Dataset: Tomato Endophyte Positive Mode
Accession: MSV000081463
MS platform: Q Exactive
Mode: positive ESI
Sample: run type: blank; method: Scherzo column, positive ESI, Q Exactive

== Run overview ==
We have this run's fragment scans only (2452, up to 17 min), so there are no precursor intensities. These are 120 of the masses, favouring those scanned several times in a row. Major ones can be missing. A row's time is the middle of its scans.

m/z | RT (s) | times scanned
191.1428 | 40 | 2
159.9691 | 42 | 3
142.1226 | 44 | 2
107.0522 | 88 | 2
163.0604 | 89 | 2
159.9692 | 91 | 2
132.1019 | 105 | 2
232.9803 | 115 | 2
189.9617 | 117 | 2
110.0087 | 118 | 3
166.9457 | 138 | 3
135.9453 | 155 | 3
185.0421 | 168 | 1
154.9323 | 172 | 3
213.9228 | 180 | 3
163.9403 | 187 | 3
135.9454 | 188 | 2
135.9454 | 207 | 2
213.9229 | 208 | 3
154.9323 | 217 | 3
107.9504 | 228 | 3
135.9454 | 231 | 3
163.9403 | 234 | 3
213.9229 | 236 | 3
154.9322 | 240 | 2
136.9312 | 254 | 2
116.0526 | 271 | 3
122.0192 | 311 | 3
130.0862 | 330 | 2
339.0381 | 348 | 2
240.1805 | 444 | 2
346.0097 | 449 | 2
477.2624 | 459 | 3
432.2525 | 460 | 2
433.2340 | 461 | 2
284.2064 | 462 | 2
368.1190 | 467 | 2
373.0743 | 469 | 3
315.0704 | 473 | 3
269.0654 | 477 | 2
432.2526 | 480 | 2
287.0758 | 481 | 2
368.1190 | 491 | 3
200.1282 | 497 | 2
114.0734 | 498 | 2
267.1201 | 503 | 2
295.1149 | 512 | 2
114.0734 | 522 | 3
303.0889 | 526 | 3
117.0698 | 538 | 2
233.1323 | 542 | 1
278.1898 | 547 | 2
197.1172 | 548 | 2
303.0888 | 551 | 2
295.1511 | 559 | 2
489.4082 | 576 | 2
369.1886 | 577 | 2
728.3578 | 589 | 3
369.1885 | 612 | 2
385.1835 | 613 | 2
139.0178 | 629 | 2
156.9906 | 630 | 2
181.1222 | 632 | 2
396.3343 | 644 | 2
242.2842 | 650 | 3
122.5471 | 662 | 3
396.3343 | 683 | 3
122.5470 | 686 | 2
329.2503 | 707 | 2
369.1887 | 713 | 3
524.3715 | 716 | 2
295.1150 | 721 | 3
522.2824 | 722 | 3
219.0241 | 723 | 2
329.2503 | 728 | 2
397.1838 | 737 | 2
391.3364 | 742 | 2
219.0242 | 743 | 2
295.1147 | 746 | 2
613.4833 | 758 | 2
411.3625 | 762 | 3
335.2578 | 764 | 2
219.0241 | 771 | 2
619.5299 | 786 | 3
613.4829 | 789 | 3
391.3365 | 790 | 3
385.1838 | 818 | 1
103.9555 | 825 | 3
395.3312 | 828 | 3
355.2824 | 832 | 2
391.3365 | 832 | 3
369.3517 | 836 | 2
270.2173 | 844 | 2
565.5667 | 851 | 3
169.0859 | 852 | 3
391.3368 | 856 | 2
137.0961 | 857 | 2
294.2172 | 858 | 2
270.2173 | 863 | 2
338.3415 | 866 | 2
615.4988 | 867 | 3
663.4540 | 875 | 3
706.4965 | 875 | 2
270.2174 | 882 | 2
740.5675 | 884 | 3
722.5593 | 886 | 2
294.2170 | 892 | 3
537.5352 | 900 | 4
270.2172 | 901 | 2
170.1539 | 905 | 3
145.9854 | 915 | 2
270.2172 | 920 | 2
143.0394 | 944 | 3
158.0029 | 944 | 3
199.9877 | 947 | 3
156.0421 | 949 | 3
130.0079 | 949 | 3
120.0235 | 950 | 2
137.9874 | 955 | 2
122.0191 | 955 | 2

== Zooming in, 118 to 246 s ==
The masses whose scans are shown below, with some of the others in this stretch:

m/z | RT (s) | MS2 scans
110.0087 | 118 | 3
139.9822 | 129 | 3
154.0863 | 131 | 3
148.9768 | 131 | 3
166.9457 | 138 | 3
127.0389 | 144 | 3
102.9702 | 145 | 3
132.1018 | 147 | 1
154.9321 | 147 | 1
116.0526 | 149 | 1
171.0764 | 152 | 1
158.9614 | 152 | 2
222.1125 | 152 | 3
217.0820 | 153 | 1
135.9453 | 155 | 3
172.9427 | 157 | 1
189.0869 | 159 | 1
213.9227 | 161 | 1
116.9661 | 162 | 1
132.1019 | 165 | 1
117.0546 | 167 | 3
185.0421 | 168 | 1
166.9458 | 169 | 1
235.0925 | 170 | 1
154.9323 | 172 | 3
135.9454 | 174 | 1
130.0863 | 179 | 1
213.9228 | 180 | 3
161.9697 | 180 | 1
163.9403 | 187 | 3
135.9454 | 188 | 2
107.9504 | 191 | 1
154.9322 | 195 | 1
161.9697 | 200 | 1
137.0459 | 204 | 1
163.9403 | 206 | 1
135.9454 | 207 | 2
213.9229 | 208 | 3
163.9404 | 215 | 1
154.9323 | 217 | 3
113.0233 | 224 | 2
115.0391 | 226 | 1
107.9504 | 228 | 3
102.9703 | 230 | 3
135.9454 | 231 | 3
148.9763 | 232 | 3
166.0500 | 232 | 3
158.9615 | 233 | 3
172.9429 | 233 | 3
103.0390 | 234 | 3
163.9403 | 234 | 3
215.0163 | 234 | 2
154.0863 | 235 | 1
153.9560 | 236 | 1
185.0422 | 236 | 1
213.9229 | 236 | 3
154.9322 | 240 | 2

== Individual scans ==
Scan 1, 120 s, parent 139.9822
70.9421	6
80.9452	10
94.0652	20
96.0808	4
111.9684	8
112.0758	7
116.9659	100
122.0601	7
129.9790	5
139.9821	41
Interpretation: Likely inorganic or metal-containing ion.

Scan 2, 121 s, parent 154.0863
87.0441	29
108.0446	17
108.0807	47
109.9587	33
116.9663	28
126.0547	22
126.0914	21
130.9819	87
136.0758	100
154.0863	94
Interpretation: Composition C8H12NO2+; not identified further.
Peak assignments:
  87.0441 = C4H7O2+
  108.0446 = C6H6NO+
  108.0807 = C7H10N+
  126.0547 = C6H8NO2+
  126.0914 = C7H12NO+
  136.0758 = C8H10NO+
  154.0863 = C8H12NO2+ (precursor)

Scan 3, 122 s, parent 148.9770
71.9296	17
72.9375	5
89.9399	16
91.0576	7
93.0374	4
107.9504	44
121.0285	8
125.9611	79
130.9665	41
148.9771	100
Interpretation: Probably not a sample metabolite as such: iron adduct ion, FeC2H7NO3+.

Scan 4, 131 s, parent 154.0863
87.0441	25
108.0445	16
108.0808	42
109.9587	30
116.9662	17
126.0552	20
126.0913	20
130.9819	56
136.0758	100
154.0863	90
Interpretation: Composition C8H12NO2+; not identified further.
Peak assignments:
  87.0441 = C4H7O2+
  108.0445 = C6H6NO+
  108.0808 = C7H10N+
  126.0552 = C6H8NO2+
  126.0913 = C7H12NO+
  136.0758 = C8H10NO+
  154.0863 = C8H12NO2+ (precursor)

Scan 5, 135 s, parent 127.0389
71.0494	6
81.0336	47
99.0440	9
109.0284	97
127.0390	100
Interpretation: Composition C6H7O3+; not identified further.
Peak assignments:
  71.0494 = C4H7O+
  81.0336 = C5H5O+
  99.0440 = C5H7O2+
  109.0284 = C6H5O2+
  127.0390 = C6H7O3+ (precursor)

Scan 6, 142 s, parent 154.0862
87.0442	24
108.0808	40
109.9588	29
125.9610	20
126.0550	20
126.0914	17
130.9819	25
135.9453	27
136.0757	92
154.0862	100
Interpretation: Composition C8H12NO2+; not identified further.
Peak assignments:
  87.0442 = C4H7O2+
  108.0808 = C7H10N+
  126.0550 = C6H8NO2+
  126.0914 = C7H12NO+
  136.0757 = C8H10NO+
  154.0862 = C8H12NO2+ (precursor)

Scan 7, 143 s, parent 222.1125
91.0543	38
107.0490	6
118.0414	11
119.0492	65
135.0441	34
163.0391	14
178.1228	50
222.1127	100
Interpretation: Composition C12H16NO3+; not identified further.
Peak assignments:
  91.0543 = C7H7+
  107.0490 = C7H7O+
  118.0414 = C8H6O+•
  119.0492 = C8H7O+
  135.0441 = C8H7O2+
  163.0391 = C9H7O3+
  178.1228 = C11H16NO+
  222.1127 = C12H16NO3+ (precursor)

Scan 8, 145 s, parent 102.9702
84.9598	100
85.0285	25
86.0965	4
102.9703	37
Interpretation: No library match. No formula scored well. Neutral losses: H2O to 84.9598.

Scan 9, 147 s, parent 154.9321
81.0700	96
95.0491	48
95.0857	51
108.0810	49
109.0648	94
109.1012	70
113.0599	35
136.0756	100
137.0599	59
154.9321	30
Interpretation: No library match. No formula scored well.

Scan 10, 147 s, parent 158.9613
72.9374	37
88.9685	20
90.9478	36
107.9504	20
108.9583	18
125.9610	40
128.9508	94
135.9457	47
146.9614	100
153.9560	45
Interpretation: Likely salt cluster ion.

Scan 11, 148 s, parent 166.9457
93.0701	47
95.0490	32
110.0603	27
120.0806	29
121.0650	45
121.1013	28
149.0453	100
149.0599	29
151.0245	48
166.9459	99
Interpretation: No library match. No formula scored well.

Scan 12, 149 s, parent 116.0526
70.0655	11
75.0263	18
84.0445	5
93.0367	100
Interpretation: Probably not a sample metabolite as such: aluminium adduct ion, AlC3H9N2O+. This scan alone may not settle the call.

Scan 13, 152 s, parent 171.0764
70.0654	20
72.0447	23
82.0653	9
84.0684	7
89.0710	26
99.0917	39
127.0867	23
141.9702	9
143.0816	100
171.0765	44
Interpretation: Composition C7H11N2O3+; not identified further.
Peak assignments:
  70.0654 = C4H8N+
  72.0447 = C3H6NO+
  82.0653 = C5H8N+
  89.0710 = C3H9N2O+
  99.0917 = C5H11N2+
  127.0867 = C6H11N2O+
  143.0816 = C6H11N2O2+
  171.0765 = C7H11N2O3+ (precursor)

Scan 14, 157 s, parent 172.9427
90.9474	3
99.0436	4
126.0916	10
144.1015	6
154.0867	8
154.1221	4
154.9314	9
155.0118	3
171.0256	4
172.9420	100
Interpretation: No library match. No formula scored well. Neutral losses: H2O to 154.9314.

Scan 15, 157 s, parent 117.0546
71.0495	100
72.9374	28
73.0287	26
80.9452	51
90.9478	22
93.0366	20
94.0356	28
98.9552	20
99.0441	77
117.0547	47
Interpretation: Composition C5H9O3+; not identified further.
Peak assignments:
  71.0495 = C4H7O+
  73.0287 = C3H5O2+
  99.0441 = C5H7O2+
  117.0547 = C5H9O3+ (precursor)

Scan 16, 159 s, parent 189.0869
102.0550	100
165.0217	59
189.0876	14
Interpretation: C7H13N2O4+; most likely C7H12N2O4 as [M+H]+. No structure assigned.
Peak assignments:
  102.0550 = C4H8NO2+
  189.0876 = C7H13N2O4+ (precursor)

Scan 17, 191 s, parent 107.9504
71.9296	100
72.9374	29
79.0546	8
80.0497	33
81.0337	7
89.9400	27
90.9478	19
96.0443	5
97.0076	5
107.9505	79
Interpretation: Probably not a sample metabolite as such: iron adduct ion, FeH4O3+.

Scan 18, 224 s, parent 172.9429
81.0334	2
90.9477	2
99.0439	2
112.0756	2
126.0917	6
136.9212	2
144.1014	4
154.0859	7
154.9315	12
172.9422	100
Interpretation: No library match. No formula scored well. Neutral losses: H2O to 154.9315, 2 H2O to 136.9212.

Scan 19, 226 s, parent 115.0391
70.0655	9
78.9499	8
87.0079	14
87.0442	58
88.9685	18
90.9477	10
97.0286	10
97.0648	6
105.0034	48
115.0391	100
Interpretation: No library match. No formula scored well. Neutral losses: H2O to 97.0286, CO to 87.0442, C2H4 to 87.0079. Fragments with one fitting formula: 97.0286 C5H5O2+, 87.0442 C4H7O2+, 87.0079 C3H3O3+.

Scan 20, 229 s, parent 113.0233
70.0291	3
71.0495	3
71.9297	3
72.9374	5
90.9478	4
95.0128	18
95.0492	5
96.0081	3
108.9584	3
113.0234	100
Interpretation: C5H5O3+; most likely C5H4O3 as [M+H]+. No structure assigned.

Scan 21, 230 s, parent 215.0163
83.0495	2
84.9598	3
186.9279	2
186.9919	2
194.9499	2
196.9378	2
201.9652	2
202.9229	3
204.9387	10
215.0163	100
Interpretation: Likely inorganic or metal-containing ion.

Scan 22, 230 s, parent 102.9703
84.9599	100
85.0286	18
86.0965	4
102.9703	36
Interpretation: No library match. No formula scored well. Neutral losses: H2O to 84.9599.

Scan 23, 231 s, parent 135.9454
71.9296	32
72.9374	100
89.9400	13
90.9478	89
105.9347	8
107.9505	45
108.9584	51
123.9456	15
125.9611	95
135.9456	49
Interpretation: Likely inorganic or metal-containing ion.

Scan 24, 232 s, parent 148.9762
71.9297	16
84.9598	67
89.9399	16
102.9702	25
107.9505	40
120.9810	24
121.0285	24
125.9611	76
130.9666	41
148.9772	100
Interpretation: Probably not a sample metabolite as such: iron adduct ion, FeC2H7NO3+.

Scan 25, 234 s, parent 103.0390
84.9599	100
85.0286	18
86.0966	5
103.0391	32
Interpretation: C4H7O3+; most likely C4H6O3 as [M+H]+. No structure assigned. Some main peaks are unassigned, so the spectrum may be mixed.

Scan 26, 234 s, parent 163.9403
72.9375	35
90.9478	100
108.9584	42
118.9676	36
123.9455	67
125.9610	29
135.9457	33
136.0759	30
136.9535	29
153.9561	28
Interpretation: Likely inorganic or metal-containing ion.

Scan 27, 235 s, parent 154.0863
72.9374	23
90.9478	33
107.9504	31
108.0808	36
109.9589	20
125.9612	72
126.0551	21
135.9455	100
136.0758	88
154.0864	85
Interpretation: Composition C8H12NO2+; not identified further.

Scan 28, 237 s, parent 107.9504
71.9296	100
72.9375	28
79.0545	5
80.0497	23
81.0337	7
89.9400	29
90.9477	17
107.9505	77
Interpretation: Probably not a sample metabolite as such: iron adduct ion, FeH4O3+.

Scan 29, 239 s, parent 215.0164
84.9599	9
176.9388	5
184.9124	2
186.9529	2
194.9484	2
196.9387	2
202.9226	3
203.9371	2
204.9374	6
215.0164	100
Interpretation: Likely inorganic or metal-containing ion.

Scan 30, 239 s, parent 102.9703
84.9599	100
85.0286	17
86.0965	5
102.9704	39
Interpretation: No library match. No formula scored well. Neutral losses: H2O to 84.9599.

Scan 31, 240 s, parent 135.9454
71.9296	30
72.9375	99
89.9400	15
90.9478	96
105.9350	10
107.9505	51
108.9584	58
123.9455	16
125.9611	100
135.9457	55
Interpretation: Likely inorganic or metal-containing ion.

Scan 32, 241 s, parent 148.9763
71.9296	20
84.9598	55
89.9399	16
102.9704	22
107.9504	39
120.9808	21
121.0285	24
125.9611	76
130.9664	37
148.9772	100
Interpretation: Probably not a sample metabolite as such: iron adduct ion, FeC2H7NO3+.

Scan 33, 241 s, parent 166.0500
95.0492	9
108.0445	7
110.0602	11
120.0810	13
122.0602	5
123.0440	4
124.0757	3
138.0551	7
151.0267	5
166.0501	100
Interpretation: C8H8NO3+; most likely C8H7NO3 as [M+H]+. No structure assigned.
Peak assignments:
  95.0492 = C6H7O+
  108.0445 = C6H6NO+
  110.0602 = C6H8NO+
  122.0602 = C7H8NO+
  123.0440 = C7H7O2+
  138.0551 = C7H8NO2+
  151.0267 = C7H5NO3+•
  166.0501 = C8H8NO3+ (precursor)
Possible structures for C8H7NO3 [M+H]+ (probability):
  Coixol, COc1ccc2nc(O)oc2c1 0.45
  5-methoxy-3H-1,3-benzoxazol-2-one, COc1ccc2oc(=O)[nH]c2c1 0.11
  none of these 0.44

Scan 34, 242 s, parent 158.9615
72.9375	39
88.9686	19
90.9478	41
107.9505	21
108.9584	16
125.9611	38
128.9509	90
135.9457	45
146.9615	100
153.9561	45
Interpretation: Likely salt cluster ion.

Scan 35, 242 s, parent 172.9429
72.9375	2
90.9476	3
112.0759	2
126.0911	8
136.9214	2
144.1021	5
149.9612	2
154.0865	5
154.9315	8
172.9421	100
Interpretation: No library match. No formula scored well. Neutral losses: H2O to 154.9315, 2 H2O to 136.9214.

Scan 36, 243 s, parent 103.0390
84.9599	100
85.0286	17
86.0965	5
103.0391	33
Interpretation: C4H7O3+; most likely C4H6O3 as [M+H]+. No structure assigned. Some main peaks are unassigned, so the spectrum may be mixed.

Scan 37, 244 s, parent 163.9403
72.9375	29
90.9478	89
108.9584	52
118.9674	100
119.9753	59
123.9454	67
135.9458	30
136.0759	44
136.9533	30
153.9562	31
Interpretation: Likely inorganic or metal-containing ion.

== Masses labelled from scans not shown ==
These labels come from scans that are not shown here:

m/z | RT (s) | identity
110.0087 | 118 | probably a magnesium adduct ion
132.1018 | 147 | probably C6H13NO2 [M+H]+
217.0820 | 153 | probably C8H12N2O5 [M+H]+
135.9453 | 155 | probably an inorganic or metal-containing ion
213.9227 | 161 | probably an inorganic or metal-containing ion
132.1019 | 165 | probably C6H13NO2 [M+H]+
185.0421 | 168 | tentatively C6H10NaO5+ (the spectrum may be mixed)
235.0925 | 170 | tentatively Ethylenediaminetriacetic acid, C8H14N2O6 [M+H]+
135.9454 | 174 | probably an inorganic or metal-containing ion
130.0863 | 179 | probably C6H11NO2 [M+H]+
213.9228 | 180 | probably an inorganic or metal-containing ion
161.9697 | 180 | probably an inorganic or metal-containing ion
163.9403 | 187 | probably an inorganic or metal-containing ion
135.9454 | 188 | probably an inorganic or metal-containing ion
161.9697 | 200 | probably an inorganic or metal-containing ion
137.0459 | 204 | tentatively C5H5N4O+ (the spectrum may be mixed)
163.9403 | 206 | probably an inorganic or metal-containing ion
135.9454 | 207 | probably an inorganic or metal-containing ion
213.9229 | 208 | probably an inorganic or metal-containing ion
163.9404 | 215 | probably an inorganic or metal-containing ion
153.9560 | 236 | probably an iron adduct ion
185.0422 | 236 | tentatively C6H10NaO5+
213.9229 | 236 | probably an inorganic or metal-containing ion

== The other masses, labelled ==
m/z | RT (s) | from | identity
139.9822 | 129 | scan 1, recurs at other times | probably an inorganic or metal-containing ion (perhaps background, or a peak's tail)
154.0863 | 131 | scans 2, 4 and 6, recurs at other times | C8H12NO2+ (perhaps background, or a peak's tail)
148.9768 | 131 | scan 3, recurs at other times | probably an iron adduct ion (perhaps background, or a peak's tail)
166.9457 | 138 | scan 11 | not assigned
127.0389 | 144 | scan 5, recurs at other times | C6H7O3+ (perhaps background, or a peak's tail)
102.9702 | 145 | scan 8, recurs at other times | not assigned (perhaps background, or a peak's tail)
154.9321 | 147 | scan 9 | not assigned
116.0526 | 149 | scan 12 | probably an aluminium adduct ion
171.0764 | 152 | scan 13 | C7H11N2O3+
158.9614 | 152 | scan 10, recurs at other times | probably a salt cluster ion (perhaps background, or a peak's tail)
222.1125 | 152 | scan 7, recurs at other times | C12H16NO3+ (perhaps background, or a peak's tail)
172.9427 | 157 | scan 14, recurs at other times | not assigned (perhaps background, or a peak's tail)
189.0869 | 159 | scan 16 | probably C7H12N2O4 [M+H]+
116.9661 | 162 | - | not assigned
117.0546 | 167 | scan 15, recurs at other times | C5H9O3+ (perhaps background, or a peak's tail)
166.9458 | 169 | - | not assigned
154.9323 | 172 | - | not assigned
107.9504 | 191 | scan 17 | probably an iron adduct ion
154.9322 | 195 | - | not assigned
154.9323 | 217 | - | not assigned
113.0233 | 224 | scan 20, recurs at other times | probably C5H4O3 [M+H]+ (perhaps background, or a peak's tail)
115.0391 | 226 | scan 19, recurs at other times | not assigned (perhaps background, or a peak's tail)
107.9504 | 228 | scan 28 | probably an iron adduct ion
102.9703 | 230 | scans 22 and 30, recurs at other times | not assigned (perhaps background, or a peak's tail)
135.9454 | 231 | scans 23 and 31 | probably an inorganic or metal-containing ion
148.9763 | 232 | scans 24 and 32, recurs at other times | probably an iron adduct ion (perhaps background, or a peak's tail)
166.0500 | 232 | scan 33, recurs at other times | probably C8H7NO3 [M+H]+ (perhaps background, or a peak's tail)
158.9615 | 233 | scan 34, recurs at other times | probably a salt cluster ion (perhaps background, or a peak's tail)
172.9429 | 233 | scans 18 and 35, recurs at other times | not assigned (perhaps background, or a peak's tail)
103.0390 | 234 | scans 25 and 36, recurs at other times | probably C4H6O3 [M+H]+ (the spectrum may be mixed) (perhaps background, or a peak's tail)
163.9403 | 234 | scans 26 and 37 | probably an inorganic or metal-containing ion
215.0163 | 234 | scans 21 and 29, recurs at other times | probably an inorganic or metal-containing ion (perhaps background, or a peak's tail)
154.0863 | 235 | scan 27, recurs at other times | probably C8H12NO2+ (perhaps background, or a peak's tail)
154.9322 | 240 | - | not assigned